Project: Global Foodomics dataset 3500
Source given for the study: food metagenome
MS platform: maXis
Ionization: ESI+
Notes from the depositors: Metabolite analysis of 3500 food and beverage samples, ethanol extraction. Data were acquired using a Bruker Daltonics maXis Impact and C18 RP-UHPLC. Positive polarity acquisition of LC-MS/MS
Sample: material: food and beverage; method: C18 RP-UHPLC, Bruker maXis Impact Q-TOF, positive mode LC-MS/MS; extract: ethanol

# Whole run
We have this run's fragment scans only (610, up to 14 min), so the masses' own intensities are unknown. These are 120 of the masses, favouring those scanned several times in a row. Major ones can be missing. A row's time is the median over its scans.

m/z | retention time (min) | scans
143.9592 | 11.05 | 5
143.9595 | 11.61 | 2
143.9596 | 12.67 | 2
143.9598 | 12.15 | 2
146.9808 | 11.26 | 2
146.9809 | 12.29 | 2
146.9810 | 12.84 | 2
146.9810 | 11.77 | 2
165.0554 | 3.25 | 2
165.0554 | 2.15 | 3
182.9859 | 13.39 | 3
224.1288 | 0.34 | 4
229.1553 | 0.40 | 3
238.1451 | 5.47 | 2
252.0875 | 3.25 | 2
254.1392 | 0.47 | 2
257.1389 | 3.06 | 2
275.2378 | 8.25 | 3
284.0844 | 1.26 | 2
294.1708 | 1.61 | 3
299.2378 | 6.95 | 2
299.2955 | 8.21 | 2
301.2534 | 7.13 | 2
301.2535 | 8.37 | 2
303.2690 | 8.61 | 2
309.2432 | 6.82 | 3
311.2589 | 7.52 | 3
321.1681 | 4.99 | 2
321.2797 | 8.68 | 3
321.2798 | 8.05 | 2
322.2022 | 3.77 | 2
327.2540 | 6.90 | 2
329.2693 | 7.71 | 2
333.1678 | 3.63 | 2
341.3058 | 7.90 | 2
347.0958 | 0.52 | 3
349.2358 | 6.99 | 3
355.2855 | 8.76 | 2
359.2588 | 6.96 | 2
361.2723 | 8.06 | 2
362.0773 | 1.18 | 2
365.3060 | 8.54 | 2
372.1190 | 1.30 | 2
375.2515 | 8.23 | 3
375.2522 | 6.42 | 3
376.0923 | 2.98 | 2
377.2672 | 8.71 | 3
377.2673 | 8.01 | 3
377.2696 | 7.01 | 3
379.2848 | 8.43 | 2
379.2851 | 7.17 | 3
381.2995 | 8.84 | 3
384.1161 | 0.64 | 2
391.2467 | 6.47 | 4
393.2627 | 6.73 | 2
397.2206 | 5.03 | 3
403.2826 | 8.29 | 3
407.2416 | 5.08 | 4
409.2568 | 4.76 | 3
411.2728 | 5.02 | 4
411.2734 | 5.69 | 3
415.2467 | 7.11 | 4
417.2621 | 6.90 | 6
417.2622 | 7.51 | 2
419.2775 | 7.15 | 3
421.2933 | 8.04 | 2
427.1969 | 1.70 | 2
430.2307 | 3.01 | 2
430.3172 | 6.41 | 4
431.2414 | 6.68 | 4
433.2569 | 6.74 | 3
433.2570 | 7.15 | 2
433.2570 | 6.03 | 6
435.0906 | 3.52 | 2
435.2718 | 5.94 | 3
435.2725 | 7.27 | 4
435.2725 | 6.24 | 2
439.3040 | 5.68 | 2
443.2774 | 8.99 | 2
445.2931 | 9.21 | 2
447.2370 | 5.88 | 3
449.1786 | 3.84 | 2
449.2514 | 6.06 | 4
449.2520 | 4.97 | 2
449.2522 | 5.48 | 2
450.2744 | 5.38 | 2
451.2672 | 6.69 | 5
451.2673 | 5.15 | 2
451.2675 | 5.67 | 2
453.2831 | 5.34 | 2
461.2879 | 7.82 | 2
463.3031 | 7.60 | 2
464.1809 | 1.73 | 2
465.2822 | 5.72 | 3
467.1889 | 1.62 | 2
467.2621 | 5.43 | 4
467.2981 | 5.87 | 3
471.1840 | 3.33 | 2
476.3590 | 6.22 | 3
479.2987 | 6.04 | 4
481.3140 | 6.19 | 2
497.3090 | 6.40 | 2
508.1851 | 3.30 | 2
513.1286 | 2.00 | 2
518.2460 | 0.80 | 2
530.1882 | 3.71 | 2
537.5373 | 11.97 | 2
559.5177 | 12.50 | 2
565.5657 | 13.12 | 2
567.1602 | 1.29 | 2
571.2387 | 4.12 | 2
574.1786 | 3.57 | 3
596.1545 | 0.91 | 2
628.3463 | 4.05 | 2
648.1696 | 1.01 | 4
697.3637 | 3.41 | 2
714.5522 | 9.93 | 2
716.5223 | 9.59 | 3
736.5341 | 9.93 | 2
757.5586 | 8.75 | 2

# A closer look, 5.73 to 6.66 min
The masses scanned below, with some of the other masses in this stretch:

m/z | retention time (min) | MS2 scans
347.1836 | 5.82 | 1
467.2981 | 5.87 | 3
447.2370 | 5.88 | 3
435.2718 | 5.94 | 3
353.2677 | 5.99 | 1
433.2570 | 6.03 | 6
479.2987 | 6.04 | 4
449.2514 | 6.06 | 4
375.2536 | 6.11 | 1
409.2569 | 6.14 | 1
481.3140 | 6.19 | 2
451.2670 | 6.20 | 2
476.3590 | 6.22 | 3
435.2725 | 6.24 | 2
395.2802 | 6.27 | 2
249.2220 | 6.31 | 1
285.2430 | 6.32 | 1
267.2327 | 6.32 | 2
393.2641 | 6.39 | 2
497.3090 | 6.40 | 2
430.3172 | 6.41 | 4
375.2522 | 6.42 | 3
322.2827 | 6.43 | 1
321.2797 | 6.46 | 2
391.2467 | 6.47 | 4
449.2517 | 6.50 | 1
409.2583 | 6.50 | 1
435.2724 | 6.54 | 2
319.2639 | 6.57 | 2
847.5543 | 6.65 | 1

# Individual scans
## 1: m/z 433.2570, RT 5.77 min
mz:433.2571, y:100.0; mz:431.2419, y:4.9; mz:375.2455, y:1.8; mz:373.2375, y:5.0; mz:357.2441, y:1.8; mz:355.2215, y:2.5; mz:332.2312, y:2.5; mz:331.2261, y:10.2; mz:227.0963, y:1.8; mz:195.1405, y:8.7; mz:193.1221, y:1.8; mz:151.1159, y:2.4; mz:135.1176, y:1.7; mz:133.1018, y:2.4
Best ion formula, uncertain: C23H38NaO6+.

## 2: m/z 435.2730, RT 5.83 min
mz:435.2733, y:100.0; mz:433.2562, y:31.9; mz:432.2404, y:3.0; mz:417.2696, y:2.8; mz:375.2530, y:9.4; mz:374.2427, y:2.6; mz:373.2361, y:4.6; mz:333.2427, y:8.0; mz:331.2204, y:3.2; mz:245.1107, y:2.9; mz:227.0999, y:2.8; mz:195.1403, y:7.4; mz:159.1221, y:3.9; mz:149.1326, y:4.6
Best ion formula, uncertain: C23H40NaO6+.

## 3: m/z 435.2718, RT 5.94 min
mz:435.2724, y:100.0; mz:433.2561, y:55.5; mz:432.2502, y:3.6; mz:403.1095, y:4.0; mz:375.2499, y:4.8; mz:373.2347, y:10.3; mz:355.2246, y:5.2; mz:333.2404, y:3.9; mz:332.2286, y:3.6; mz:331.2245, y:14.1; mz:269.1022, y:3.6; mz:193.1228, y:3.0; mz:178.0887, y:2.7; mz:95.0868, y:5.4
Best ion formula, uncertain: C23H40NaO6+.

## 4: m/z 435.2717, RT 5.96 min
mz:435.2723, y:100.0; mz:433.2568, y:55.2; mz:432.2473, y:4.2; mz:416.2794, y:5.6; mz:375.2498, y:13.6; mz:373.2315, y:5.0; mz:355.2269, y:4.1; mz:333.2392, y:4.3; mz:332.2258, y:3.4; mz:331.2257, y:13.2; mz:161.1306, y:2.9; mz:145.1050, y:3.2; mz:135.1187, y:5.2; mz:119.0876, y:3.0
Best ion formula, uncertain: C23H40NaO6+. A better scan would help confirm this.

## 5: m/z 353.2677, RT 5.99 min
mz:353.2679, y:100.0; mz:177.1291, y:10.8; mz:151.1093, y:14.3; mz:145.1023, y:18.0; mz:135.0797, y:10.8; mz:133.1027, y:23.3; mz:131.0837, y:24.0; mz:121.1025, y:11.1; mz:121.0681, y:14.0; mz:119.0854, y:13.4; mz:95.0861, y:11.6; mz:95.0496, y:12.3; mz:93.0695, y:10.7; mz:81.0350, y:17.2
Small ions: 145.1023 C11H13+, 133.1027 C10H13+, 121.1025 C9H13+, 119.0854 C9H11+, 95.0861 C7H11+, 93.0695 C7H9+. No confident formula. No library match.

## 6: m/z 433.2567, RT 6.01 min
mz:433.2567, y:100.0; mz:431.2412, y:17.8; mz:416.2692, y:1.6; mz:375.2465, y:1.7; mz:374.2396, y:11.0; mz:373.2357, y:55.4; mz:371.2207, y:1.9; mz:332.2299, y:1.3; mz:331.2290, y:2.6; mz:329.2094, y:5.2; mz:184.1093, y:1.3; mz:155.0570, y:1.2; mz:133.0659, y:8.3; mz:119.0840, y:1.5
C23H38NaO6+; most likely C23H38O6 as [M+Na]+. No structure assigned. A better scan would help confirm this.
Fragment ions: 133.0659 = C9H9O+ | 329.2094 = C19H30NaO3+ | 331.2290 = C21H31O3+ | 373.2357 = C21H34NaO4+ (loss of C2H4O2) | 433.2567 = precursor

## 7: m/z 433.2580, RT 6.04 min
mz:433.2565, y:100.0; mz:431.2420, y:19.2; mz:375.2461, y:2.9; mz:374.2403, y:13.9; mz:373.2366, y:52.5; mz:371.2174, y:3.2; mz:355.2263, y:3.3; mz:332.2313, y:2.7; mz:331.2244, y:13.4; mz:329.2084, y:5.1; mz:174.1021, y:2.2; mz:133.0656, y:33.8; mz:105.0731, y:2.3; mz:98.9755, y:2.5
C23H38NaO6+; most likely C23H38O6 as [M+Na]+. No structure assigned. A better scan would help confirm this.
Fragment ions: 133.0656 = C9H9O+ | 331.2244 = C19H32NaO3+ | 355.2263 = C21H32NaO3+ (loss of C2H6O3) | 373.2366 = C21H34NaO4+ (loss of C2H4O2) | 433.2565 = precursor

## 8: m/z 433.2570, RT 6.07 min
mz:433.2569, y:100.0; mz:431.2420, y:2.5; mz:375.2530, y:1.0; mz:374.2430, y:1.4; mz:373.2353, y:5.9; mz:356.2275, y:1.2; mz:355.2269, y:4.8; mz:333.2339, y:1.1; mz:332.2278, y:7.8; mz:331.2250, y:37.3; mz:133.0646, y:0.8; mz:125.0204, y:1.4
C23H38NaO6+; most likely C23H38O6 as [M+Na]+. No structure assigned.
Fragment ions: 331.2250 = C19H32NaO3+ | 373.2353 = C21H34NaO4+ (loss of C2H4O2) | 433.2569 = precursor

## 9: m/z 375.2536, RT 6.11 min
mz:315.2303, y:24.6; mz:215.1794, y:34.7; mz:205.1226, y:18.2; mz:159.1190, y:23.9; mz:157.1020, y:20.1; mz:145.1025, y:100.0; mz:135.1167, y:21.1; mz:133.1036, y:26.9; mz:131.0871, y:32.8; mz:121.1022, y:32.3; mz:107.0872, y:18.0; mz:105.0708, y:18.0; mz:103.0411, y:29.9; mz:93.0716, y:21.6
The ion is C23H35O4+.

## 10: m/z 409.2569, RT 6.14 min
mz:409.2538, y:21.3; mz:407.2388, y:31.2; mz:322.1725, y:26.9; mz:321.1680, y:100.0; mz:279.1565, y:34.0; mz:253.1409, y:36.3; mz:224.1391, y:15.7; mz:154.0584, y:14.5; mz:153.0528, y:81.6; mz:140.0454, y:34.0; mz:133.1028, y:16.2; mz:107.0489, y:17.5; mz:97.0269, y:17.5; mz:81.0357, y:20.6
Small ions: 140.0454 C5H6N3O2+, 133.1028 C10H13+. No confident formula. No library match.

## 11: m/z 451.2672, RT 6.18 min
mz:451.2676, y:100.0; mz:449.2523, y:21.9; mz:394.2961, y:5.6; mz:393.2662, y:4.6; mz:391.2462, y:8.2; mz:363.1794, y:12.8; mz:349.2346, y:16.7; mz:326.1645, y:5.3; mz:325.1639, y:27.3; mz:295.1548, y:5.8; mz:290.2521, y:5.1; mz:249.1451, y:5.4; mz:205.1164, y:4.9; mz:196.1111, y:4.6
Precursor loses C2H4O2 to 391.2462. No confident formula. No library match.

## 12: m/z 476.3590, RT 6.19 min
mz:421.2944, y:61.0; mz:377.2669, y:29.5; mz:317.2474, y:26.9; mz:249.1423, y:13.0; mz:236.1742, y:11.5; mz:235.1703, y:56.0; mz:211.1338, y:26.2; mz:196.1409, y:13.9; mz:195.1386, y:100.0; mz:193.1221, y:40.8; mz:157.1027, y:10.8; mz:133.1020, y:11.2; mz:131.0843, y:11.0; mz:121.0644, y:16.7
Small ions: 157.1027 C12H13+, 133.1020 C10H13+. No confident formula. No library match.

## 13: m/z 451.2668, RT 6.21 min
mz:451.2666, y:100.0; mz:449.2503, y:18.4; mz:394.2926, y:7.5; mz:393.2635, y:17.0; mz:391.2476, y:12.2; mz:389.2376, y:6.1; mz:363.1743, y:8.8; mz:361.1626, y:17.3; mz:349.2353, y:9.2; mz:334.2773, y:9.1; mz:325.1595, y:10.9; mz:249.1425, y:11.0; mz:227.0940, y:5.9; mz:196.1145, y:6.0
Precursor loses C2H4O2 to 391.2476. No confident formula. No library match.

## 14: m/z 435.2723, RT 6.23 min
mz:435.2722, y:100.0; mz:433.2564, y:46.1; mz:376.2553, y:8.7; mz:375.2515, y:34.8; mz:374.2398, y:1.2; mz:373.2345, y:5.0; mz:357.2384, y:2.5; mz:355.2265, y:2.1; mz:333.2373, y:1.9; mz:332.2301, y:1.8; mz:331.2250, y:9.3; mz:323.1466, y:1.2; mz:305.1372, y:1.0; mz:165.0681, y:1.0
C23H40NaO6+; most likely C23H40O6 as [M+Na]+. No structure assigned.

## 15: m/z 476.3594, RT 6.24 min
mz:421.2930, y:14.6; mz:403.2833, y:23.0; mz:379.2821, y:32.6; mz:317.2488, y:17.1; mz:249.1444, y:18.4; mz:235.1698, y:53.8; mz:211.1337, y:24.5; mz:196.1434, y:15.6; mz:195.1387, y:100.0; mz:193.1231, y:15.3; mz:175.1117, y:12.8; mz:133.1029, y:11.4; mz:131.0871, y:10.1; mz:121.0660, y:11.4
Small ions: 131.0871 C10H11+, 121.0660 C8H9O+. No confident formula. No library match.

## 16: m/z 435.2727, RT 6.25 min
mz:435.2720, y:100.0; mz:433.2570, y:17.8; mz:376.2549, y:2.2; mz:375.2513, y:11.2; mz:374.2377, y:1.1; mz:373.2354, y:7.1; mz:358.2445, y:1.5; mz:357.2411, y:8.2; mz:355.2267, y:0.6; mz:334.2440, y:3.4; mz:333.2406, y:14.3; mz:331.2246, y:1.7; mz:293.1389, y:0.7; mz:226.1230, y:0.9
Best ion formula, uncertain: C23H40NaO6+.
Fragment ions: 331.2246 = C19H32NaO3+ | 333.2406 = C19H34NaO3+ | 357.2411 = C21H34NaO3+ (loss of C2H6O3) | 373.2354 = C21H34NaO4+ (loss of C2H6O2) | 375.2513 = C21H36NaO4+ (loss of C2H4O2) | 435.2720 = precursor

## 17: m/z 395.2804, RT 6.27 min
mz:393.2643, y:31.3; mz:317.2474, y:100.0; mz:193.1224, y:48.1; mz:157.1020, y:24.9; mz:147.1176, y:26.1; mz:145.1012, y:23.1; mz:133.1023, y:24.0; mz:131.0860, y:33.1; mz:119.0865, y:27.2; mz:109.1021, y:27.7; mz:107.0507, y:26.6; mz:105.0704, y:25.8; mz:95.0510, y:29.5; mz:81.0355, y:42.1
C23H39O5+; most likely C23H38O5 as [M+H]+. No structure assigned.
Fragment ions: 105.0704 = C8H9+ | 107.0507 = C7H7O+ | 109.1021 = C8H13+ | 119.0865 = C9H11+ | 131.0860 = C10H11+ | 133.1023 = C10H13+ | 145.1012 = C11H13+ | 147.1176 = C11H15+ | 157.1020 = C12H13+ | 193.1224 = C12H17O2+

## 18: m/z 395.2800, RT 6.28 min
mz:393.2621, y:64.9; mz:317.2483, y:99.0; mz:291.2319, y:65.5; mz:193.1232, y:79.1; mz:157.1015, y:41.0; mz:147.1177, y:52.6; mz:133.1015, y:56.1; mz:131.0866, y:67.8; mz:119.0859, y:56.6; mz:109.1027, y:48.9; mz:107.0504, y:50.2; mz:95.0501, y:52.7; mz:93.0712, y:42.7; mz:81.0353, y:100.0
C23H39O5+; most likely C23H38O5 as [M+H]+. No structure assigned.
Fragment ions: 93.0712 = C7H9+ | 95.0501 = C6H7O+ | 107.0504 = C7H7O+ | 109.1027 = C8H13+ | 119.0859 = C9H11+ | 131.0866 = C10H11+ | 133.1015 = C10H13+ | 147.1177 = C11H15+ | 157.1015 = C12H13+ | 193.1232 = C12H17O2+ | 291.2319 = C19H31O2+ | 317.2483 = C21H33O2+ (loss of C2H6O3)

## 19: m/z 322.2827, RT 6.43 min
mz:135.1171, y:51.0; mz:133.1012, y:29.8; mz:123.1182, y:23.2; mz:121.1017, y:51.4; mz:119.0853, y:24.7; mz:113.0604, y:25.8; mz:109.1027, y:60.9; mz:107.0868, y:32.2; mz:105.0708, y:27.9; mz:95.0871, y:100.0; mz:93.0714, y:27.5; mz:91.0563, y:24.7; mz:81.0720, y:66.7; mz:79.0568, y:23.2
The ion is C21H37O2+. The selected precursor is its M+1 isotope peak.

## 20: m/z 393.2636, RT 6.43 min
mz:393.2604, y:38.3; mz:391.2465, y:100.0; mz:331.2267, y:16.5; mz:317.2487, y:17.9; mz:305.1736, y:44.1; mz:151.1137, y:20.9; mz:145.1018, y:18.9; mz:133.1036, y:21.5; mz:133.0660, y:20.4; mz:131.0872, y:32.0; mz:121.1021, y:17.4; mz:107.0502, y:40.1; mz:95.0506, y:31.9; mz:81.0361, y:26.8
Best ion formula, uncertain: C23H37O5+. A better scan would help confirm this.

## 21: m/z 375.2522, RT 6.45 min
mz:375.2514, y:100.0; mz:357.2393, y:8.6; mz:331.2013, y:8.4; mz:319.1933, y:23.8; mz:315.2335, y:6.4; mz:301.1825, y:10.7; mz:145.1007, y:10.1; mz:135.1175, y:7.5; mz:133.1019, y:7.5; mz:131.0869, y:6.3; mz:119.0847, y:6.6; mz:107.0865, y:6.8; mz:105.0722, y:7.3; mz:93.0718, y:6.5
Small ions: 135.1175 C10H15+, 133.1019 C10H13+, 131.0869 C10H11+, 107.0865 C8H11+. No confident formula. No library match.

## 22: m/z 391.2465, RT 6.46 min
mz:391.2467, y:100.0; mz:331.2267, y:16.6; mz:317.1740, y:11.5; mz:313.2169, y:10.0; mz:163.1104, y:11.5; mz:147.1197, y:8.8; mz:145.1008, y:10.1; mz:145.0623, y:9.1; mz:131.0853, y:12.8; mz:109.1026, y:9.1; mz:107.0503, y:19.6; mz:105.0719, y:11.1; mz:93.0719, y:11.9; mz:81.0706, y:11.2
Best ion formula, uncertain: C21H36NaO5+.
Possible structures for C21H36O5 [M+Na]+ (probability): 0.13 Beta-Cortol, CC12CCC(O)CC1CCC1C2C(O)CC2(C)C1CCC2(O)C(O)CO | 0.87 other
Fragment ions: 81.0706 = C6H9+ | 107.0503 = C7H7O+ | 109.1026 = C8H13+ | 145.0623 = C8H10NaO+ | 163.1104 = C9H16NaO+ | 317.1740 = C17H26NaO4+ (loss of C4H10O) | 331.2267 = C19H32NaO3+ (loss of C2H4O2) | 391.2467 = precursor

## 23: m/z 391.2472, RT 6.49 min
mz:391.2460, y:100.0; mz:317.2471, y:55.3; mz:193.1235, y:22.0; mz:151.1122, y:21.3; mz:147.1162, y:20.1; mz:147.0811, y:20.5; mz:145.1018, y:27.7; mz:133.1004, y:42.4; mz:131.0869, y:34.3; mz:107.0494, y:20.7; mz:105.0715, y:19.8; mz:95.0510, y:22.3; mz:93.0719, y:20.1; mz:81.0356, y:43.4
Precursor loses C2H2O3 to 317.2471. Small ions: 145.1018 C11H13+, 131.0869 C10H11+. No confident formula. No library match.

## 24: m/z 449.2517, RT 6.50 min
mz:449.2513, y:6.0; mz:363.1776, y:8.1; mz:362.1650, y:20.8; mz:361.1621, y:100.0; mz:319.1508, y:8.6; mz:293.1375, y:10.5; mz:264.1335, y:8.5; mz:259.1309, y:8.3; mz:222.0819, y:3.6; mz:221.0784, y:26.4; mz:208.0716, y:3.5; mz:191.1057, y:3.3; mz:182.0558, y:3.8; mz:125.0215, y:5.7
Best ion formula, uncertain: C23H38NaO7+. This ion alone may not settle the call.

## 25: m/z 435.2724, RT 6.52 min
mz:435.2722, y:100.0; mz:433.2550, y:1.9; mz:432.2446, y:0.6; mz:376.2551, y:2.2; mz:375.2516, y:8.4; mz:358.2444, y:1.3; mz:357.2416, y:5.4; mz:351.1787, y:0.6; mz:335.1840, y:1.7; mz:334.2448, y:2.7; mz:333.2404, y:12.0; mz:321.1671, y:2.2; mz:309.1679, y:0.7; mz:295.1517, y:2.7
C23H40NaO6+; most likely C23H40O6 as [M+Na]+. No structure assigned.
Fragment ions: 295.1517 = C14H24NaO5+ | 309.1679 = C15H26NaO5+ | 333.2404 = C19H34NaO3+ | 335.1840 = C17H28NaO5+ | 351.1787 = C17H28NaO6+ (loss of C6H12) | 357.2416 = C21H34NaO3+ (loss of C2H6O3) | 375.2516 = C21H36NaO4+ (loss of C2H4O2) | 435.2722 = precursor

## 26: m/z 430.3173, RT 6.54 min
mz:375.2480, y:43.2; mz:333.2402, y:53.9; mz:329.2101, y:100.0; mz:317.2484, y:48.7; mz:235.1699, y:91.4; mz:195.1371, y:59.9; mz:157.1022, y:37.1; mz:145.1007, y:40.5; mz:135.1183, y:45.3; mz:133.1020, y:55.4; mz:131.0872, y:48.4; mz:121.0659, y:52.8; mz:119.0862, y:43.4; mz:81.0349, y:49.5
C23H44NO6+; most likely C23H40O6 as [M+NH4]+. No structure assigned. This ion alone may not settle the call.
Fragment ions: 81.0349 = C5H5O+ | 119.0862 = C9H11+ | 121.0659 = C8H9O+ | 131.0872 = C10H11+ | 133.1020 = C10H13+ | 135.1183 = C10H15+ | 157.1022 = C12H13+ | 235.1699 = C15H23O2+ | 317.2484 = C21H33O2+

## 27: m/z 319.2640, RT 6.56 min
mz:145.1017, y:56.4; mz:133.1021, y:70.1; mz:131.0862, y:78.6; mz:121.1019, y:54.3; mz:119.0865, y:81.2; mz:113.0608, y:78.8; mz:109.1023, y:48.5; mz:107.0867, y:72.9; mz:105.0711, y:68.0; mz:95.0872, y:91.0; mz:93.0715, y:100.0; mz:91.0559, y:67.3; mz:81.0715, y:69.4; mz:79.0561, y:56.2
The ion is C21H35O2+.
Fragment ions: 105.0711 = C8H9+ | 107.0867 = C8H11+ | 109.1023 = C8H13+ | 113.0608 = C6H9O2+ | 119.0865 = C9H11+ | 121.1019 = C9H13+ | 131.0862 = C10H11+ | 133.1021 = C10H13+ | 145.1017 = C11H13+

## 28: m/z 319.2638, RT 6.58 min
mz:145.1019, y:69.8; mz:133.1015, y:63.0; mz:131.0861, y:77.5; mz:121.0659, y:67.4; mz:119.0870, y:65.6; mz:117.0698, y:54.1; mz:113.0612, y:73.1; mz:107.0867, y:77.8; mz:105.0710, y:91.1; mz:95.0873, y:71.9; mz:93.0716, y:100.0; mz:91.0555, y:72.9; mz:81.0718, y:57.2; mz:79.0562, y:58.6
The ion is C21H35O2+.
Fragment ions: 91.0555 = C7H7+ | 105.0710 = C8H9+ | 107.0867 = C8H11+ | 113.0612 = C6H9O2+ | 117.0698 = C9H9+ | 119.0870 = C9H11+ | 121.0659 = C8H9O+ | 131.0861 = C10H11+ | 133.1015 = C10H13+ | 145.1019 = C11H13+

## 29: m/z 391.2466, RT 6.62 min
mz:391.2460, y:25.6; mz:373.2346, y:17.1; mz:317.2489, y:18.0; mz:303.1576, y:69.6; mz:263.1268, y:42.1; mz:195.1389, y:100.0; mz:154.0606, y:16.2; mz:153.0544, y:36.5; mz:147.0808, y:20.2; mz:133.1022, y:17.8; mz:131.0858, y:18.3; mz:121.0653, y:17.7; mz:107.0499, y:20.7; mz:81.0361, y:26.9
Best ion formula, uncertain: C21H36NaO5+.
Possible structures for C21H36O5 [M+Na]+ (probability): 0.15 Beta-Cortol, CC12CCC(O)CC1CCC1C2C(O)CC2(C)C1CCC2(O)C(O)CO | 0.85 other
Fragment ions: 107.0499 = C7H7O+ | 121.0653 = C8H9O+ | 131.0858 = C10H11+ | 133.1022 = C10H13+ | 147.0808 = C10H11O+ | 195.1389 = C12H19O2+ | 263.1268 = C13H20NaO4+ | 303.1576 = C16H24NaO4+ (loss of C5H12O) | 317.2489 = C21H33O2+ | 391.2460 = precursor

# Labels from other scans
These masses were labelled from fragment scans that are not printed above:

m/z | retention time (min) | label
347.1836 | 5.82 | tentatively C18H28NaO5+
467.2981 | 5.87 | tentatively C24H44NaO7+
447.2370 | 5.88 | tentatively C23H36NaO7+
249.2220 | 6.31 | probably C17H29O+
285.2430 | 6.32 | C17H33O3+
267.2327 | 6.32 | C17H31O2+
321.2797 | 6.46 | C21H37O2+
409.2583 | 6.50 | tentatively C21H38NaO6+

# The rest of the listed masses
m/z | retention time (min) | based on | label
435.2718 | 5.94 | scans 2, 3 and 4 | tentatively C23H40NaO6+
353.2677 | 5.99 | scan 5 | no label
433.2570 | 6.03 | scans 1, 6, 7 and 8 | probably C23H38O6 [M+Na]+
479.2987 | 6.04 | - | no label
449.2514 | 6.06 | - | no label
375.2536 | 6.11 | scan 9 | probably C23H35O4+
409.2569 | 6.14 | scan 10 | no label
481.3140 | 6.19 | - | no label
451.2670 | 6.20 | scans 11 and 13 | no label
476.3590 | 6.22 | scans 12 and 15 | no label
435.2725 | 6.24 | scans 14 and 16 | probably C23H40O6 [M+Na]+
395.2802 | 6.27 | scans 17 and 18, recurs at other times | probably C23H38O5 [M+H]+ (perhaps background, or a peak's tail)
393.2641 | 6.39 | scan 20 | tentatively C23H37O5+
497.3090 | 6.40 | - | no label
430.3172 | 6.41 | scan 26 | probably C23H40O6 [M+NH4]+
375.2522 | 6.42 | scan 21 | no label
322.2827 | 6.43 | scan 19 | perhaps an isotope peak of C21H37O2+
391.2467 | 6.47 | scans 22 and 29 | tentatively C21H36NaO5+
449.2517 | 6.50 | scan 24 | tentatively C23H38NaO7+
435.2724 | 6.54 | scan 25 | probably C23H40O6 [M+Na]+
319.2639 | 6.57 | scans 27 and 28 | C21H35O2+
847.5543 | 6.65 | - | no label